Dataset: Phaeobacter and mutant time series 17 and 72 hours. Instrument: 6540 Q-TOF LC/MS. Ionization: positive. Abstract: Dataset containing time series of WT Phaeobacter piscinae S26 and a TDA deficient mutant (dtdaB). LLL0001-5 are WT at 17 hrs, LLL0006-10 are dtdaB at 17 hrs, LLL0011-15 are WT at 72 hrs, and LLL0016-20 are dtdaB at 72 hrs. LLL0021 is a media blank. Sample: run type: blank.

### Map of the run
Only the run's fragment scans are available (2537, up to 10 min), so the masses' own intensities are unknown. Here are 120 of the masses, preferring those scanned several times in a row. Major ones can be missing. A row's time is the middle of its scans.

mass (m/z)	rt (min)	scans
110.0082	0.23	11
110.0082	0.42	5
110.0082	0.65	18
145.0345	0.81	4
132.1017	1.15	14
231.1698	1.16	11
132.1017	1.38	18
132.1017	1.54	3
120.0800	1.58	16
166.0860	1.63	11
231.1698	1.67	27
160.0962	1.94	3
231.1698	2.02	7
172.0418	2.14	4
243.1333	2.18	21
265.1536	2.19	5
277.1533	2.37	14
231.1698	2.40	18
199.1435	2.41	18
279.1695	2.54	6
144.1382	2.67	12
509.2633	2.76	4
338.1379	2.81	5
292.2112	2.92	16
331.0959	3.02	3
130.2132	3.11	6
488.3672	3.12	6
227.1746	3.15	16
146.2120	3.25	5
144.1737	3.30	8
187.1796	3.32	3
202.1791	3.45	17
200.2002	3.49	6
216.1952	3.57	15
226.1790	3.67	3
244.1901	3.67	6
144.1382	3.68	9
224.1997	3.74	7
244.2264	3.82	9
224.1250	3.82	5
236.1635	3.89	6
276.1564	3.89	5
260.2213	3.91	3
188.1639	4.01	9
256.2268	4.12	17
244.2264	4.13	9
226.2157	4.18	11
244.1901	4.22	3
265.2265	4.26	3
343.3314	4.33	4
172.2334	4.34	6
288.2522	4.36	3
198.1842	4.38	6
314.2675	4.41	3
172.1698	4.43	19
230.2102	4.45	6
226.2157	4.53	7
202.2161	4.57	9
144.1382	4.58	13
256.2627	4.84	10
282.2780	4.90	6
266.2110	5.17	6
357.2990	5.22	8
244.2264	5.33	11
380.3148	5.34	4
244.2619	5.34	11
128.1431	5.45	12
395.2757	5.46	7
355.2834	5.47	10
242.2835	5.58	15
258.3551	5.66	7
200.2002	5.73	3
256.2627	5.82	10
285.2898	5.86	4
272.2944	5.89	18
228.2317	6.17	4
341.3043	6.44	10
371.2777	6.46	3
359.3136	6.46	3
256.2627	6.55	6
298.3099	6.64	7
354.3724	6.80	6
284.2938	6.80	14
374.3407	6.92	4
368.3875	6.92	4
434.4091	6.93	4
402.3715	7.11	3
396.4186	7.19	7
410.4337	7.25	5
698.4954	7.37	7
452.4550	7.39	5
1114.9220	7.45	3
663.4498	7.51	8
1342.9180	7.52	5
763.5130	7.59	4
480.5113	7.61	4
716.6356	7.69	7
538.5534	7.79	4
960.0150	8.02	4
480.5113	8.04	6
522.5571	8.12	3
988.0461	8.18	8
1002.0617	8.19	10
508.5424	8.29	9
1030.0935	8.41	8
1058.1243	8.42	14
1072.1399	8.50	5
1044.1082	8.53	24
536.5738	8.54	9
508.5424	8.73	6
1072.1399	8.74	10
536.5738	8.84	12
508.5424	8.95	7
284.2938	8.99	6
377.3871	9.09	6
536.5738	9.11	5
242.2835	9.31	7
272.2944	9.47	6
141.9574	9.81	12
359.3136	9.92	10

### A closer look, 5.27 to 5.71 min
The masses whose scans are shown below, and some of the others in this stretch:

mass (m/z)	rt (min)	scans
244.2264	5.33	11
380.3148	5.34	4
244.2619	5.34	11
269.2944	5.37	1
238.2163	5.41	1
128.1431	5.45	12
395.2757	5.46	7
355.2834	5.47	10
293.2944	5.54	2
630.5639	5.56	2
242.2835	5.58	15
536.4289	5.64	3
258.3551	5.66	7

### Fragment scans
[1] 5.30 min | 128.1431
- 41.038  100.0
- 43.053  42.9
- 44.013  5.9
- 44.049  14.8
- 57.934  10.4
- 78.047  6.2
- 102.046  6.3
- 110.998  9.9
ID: Likely formula C8H17N ([M+H]+, ion C8H18N+).
Assigned peaks: 41.038 C3H5+; 43.053 C3H7+; 44.049 C2H6N+

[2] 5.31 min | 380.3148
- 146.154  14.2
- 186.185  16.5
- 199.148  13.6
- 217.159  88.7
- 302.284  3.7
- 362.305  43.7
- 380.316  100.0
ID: Likely formula C23H41NO3 ([M+H]+, ion C23H42NO3+).

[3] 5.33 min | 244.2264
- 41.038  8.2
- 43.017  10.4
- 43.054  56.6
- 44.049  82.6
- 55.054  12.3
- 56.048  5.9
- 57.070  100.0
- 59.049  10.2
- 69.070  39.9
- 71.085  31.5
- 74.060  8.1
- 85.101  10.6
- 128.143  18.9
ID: Composition C14H30NO2+; not identified further.
Assigned peaks: 41.038 C3H5+; 43.017 C2H3O+; 43.054 C3H7+; 44.049 C2H6N+; 55.054 C4H7+; 56.048 C3H6N+; 57.070 C4H9+; 59.049 C3H7O+; 69.070 C5H9+; 71.085 C5H11+; 74.060 C3H8NO+; 85.101 C6H13+; 128.143 C8H18N+

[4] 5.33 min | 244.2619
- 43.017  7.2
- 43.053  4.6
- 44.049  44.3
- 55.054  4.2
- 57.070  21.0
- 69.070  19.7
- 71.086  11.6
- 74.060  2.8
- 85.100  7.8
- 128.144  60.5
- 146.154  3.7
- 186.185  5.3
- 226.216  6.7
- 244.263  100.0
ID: Likely formula C15H33NO ([M+H]+, ion C15H34NO+).
Assigned peaks: 43.017 C2H3O+; 43.053 C3H7+; 44.049 C2H6N+; 55.054 C4H7+; 57.070 C4H9+; 69.070 C5H9+; 71.086 C5H11+; 74.060 C3H8NO+; 85.100 C6H13+; 128.144 C8H18N+; 146.154 C8H20NO+; 186.185 C11H24NO+; 244.263 precursor

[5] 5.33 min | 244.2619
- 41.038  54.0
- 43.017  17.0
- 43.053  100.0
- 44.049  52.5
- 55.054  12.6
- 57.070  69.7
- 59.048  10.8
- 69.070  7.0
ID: Likely formula C15H33NO ([M+H]+, ion C15H34NO+).
Candidates for C15H33NO [M+H]+, with the chance of each: 2-(tridecan-2-ylamino)ethanol, CCCCCCCCCCCC(C)NCCO, p=45%; 2-tridecoxyethanamine, CCCCCCCCCCCCCOCCN, p=5%; something else, p=50%
Assigned peaks: 41.038 C3H5+; 43.017 C2H3O+; 43.053 C3H7+; 44.049 C2H6N+; 55.054 C4H7+; 57.070 C4H9+; 59.048 C3H7O+; 69.070 C5H9+

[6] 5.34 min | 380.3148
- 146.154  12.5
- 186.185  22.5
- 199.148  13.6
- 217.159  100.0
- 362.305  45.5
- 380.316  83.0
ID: Likely formula C23H41NO3 ([M+H]+, ion C23H42NO3+).

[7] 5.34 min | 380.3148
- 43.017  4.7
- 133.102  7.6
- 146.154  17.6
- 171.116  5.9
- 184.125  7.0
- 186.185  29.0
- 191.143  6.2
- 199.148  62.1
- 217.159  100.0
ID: Likely formula C23H41NO3 ([M+H]+, ion C23H42NO3+).
Assigned peaks: 43.017 C2H3O+; 133.102 C10H13+; 146.154 C8H20NO+; 171.116 C13H15+; 186.185 C11H24NO+; 191.143 C13H19O+; 199.148 C15H19+

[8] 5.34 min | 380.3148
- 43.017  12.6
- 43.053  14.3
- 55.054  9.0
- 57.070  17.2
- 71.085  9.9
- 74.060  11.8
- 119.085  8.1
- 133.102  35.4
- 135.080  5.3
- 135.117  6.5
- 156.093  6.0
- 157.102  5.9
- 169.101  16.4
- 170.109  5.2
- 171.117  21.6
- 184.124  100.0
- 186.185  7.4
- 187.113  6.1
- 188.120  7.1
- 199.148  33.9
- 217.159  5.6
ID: Best ion formula, uncertain: C23H42NO3+.
Assigned peaks: 43.017 C2H3O+; 43.053 C3H7+; 55.054 C4H7+; 57.070 C4H9+; 71.085 C5H11+; 74.060 C3H8NO+; 119.085 C9H11+; 133.102 C10H13+; 135.080 C9H11O+; 135.117 C10H15+; 157.102 C12H13+; 169.101 C13H13+; 171.117 C13H15+; 184.124 C14H16+•; 186.185 C11H24NO+; 187.113 C13H15O+; 199.148 C15H19+

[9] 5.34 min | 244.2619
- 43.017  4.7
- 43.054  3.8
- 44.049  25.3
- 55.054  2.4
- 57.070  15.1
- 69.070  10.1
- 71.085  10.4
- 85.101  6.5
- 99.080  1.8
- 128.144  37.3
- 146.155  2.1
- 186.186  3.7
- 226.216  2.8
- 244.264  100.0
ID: Likely formula C15H33NO ([M+H]+, ion C15H34NO+).
Assigned peaks: 43.017 C2H3O+; 43.054 C3H7+; 44.049 C2H6N+; 55.054 C4H7+; 57.070 C4H9+; 69.070 C5H9+; 71.085 C5H11+; 85.101 C6H13+; 99.080 C6H11O+; 128.144 C8H18N+; 146.155 C8H20NO+; 186.186 C11H24NO+; 244.264 precursor

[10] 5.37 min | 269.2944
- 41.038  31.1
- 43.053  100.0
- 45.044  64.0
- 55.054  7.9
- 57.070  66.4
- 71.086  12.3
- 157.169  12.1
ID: Candidate ion formulas, none certain: C17H37N2+, score 0.59. If right, neutral C17H36N2, [M+H]+. Assuming C17H37N2+: peaks explained: 157.169 C9H21N2+, 71.086 C5H11+, 57.070 C4H9+, 55.054 C4H7+, 43.053 C3H7+, 41.038 C3H5+.

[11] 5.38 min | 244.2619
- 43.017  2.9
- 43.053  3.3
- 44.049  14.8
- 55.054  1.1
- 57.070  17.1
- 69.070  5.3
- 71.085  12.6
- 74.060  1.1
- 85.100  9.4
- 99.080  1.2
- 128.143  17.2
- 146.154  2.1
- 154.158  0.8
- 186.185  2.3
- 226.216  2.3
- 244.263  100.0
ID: Likely formula C15H33NO ([M+H]+, ion C15H34NO+).
Assigned peaks: 43.017 C2H3O+; 43.053 C3H7+; 44.049 C2H6N+; 55.054 C4H7+; 57.070 C4H9+; 69.070 C5H9+; 71.085 C5H11+; 74.060 C3H8NO+; 85.100 C6H13+; 99.080 C6H11O+; 128.143 C8H18N+; 146.154 C8H20NO+; 186.185 C11H24NO+; 244.263 precursor

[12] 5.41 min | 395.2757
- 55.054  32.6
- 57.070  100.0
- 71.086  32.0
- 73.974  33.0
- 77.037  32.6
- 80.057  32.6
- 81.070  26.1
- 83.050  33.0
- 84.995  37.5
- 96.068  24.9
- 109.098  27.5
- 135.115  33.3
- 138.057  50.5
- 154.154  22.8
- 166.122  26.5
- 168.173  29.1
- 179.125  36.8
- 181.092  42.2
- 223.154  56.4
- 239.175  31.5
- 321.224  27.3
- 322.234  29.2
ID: Best ion formula, uncertain: C21H40NaO5+. This ion alone may not settle the call. Much of the strong signal is not assigned to this ion.

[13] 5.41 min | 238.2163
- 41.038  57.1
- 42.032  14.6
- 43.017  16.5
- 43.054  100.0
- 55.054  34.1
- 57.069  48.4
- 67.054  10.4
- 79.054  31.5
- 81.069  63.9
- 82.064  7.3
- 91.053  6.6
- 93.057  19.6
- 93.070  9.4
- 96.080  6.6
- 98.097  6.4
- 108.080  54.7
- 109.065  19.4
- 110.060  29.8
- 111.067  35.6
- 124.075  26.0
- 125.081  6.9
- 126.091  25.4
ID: Best ion formula, uncertain: C15H28NO+.
Assigned peaks: 41.038 C3H5+; 43.017 C2H3O+; 43.054 C3H7+; 55.054 C4H7+; 57.069 C4H9+; 67.054 C5H7+; 79.054 C6H7+; 81.069 C6H9+; 93.057 C6H7N+•; 93.070 C7H9+; 96.080 C6H10N+; 98.097 C6H12N+; 108.080 C7H10N+; 109.065 C7H9O+; 110.060 C6H8NO+; 124.075 C7H10NO+; 126.091 C7H12NO+

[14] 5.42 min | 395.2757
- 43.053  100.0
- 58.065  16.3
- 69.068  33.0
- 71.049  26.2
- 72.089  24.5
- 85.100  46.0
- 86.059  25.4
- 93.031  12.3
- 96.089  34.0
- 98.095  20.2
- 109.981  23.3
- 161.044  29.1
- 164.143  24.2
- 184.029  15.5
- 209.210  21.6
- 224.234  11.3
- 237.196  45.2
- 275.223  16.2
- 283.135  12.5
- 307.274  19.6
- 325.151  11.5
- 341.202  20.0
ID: Best ion formula, uncertain: C21H40NaO5+. This ion alone may not settle the call. Much of the strong signal is not assigned to this ion.

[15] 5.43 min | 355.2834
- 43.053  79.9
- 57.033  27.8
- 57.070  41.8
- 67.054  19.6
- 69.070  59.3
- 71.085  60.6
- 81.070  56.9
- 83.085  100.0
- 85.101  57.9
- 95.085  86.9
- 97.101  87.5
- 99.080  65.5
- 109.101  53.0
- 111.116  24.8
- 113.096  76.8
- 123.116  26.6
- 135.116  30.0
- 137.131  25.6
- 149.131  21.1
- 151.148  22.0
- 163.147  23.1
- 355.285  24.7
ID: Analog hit: MG 16:1 | [M+H-H2O]+ | delta +44.0262 | +C2H4O. That gives C21H39O4+. The formula is firmer than the structure.
Assigned peaks: 57.033 C3H5O+; 57.070 C4H9+; 67.054 C5H7+; 69.070 C5H9+; 71.085 C5H11+; 81.070 C6H9+; 83.085 C6H11+; 85.101 C6H13+; 95.085 C7H11+; 97.101 C7H13+; 99.080 C6H11O+; 109.101 C8H13+; 111.116 C8H15+; 113.096 C7H13O+; 123.116 C9H15+; 135.116 C10H15+; 137.131 C10H17+; 149.131 C11H17+; 151.148 C11H19+; 163.147 C12H19+; 355.285 precursor

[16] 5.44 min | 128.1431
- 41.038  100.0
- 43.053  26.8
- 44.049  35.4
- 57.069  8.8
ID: Likely formula C8H17N ([M+H]+, ion C8H18N+).
Assigned peaks: 41.038 C3H5+; 43.053 C3H7+; 44.049 C2H6N+; 57.069 C4H9+

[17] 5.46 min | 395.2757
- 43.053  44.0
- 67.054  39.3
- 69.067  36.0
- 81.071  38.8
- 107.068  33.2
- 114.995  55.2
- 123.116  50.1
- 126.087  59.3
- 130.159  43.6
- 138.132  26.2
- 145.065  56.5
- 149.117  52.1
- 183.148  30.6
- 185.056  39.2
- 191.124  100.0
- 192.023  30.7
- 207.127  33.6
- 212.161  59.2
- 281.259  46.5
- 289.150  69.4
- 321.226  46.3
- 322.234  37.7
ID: Best ion formula, uncertain: C21H40NaO5+. This ion alone may not settle the call. Much of the strong signal is not assigned to this ion.

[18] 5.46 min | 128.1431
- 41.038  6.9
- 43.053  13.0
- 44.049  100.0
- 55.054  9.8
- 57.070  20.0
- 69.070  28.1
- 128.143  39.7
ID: Likely formula C8H17N ([M+H]+, ion C8H18N+).
Assigned peaks: 41.038 C3H5+; 43.053 C3H7+; 44.049 C2H6N+; 55.054 C4H7+; 57.070 C4H9+; 69.070 C5H9+; 128.143 precursor

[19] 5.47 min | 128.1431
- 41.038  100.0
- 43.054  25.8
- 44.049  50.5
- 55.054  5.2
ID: Likely formula C8H17N ([M+H]+, ion C8H18N+).
Assigned peaks: 41.038 C3H5+; 43.054 C3H7+; 44.049 C2H6N+; 55.054 C4H7+

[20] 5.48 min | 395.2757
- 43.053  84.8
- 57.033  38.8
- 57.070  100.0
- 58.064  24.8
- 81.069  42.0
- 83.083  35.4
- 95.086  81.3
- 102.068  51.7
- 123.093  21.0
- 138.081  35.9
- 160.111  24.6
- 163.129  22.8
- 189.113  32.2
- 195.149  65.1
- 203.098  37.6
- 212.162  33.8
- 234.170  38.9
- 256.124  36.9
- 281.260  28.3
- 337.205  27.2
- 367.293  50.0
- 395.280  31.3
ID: Best ion formula, uncertain: C21H40NaO5+. This ion alone may not settle the call.

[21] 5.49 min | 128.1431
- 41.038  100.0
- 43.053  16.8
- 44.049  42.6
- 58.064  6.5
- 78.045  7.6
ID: Likely formula C8H17N ([M+H]+, ion C8H18N+).
Assigned peaks: 41.038 C3H5+; 43.053 C3H7+; 44.049 C2H6N+; 58.064 C3H8N+

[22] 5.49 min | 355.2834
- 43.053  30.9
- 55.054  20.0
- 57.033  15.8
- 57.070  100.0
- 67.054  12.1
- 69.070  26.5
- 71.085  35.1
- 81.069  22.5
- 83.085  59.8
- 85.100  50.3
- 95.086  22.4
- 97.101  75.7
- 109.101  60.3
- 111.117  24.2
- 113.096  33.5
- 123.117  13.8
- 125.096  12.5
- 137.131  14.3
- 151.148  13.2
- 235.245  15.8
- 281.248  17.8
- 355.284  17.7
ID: Likely formula C21H38O4 ([M+H]+, ion C21H39O4+).
Assigned peaks: 43.053 C3H7+; 55.054 C4H7+; 57.033 C3H5O+; 57.070 C4H9+; 67.054 C5H7+; 69.070 C5H9+; 71.085 C5H11+; 81.069 C6H9+; 83.085 C6H11+; 85.100 C6H13+; 95.086 C7H11+; 97.101 C7H13+; 109.101 C8H13+; 111.117 C8H15+; 113.096 C7H13O+; 123.117 C9H15+; 125.096 C8H13O+; 151.148 C11H19+; 281.248 C18H33O2+; 355.284 precursor

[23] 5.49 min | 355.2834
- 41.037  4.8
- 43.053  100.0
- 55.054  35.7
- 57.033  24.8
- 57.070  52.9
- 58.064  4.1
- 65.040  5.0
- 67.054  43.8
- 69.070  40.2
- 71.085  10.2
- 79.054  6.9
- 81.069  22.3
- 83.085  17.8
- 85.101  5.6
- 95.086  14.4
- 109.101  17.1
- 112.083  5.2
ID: Likely formula C21H38O4 ([M+H]+, ion C21H39O4+).
Assigned peaks: 43.053 C3H7+; 55.054 C4H7+; 57.033 C3H5O+; 57.070 C4H9+; 67.054 C5H7+; 69.070 C5H9+; 71.085 C5H11+; 79.054 C6H7+; 81.069 C6H9+; 83.085 C6H11+; 85.101 C6H13+; 95.086 C7H11+; 109.101 C8H13+

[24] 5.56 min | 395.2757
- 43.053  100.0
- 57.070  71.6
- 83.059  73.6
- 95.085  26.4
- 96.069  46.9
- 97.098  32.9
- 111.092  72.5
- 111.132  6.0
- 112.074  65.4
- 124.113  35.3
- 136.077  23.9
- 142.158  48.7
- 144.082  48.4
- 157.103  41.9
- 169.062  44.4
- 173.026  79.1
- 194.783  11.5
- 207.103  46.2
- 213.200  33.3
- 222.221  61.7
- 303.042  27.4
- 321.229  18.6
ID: Best ion formula, uncertain: C21H40NaO5+. This ion alone may not settle the call. Much of the strong signal is not assigned to this ion.

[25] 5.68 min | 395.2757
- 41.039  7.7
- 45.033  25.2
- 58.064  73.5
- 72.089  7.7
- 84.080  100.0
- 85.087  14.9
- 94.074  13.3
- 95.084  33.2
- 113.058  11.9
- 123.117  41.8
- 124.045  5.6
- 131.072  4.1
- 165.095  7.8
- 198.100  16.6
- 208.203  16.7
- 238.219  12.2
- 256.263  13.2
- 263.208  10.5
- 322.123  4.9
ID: Fragments with one fitting formula: 123.117 C9H15+, 84.080 C5H10N+, 45.033 C2H5O+, 41.039 C3H5+.

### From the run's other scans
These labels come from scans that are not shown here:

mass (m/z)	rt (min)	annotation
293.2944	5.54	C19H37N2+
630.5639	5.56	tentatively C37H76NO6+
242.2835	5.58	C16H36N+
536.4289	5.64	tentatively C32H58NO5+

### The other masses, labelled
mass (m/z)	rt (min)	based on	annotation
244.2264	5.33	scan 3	C14H30NO2+
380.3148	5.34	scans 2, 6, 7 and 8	probably C23H41NO3 [M+H]+
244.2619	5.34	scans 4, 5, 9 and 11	probably C15H33NO [M+H]+
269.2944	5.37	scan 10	unassigned
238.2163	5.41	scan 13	tentatively C15H28NO+
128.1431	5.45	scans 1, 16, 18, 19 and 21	probably C8H17N [M+H]+
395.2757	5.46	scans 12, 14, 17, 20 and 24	tentatively C21H40NaO5+ (the spectrum may be mixed)
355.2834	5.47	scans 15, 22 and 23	probably C21H38O4 [M+H]+
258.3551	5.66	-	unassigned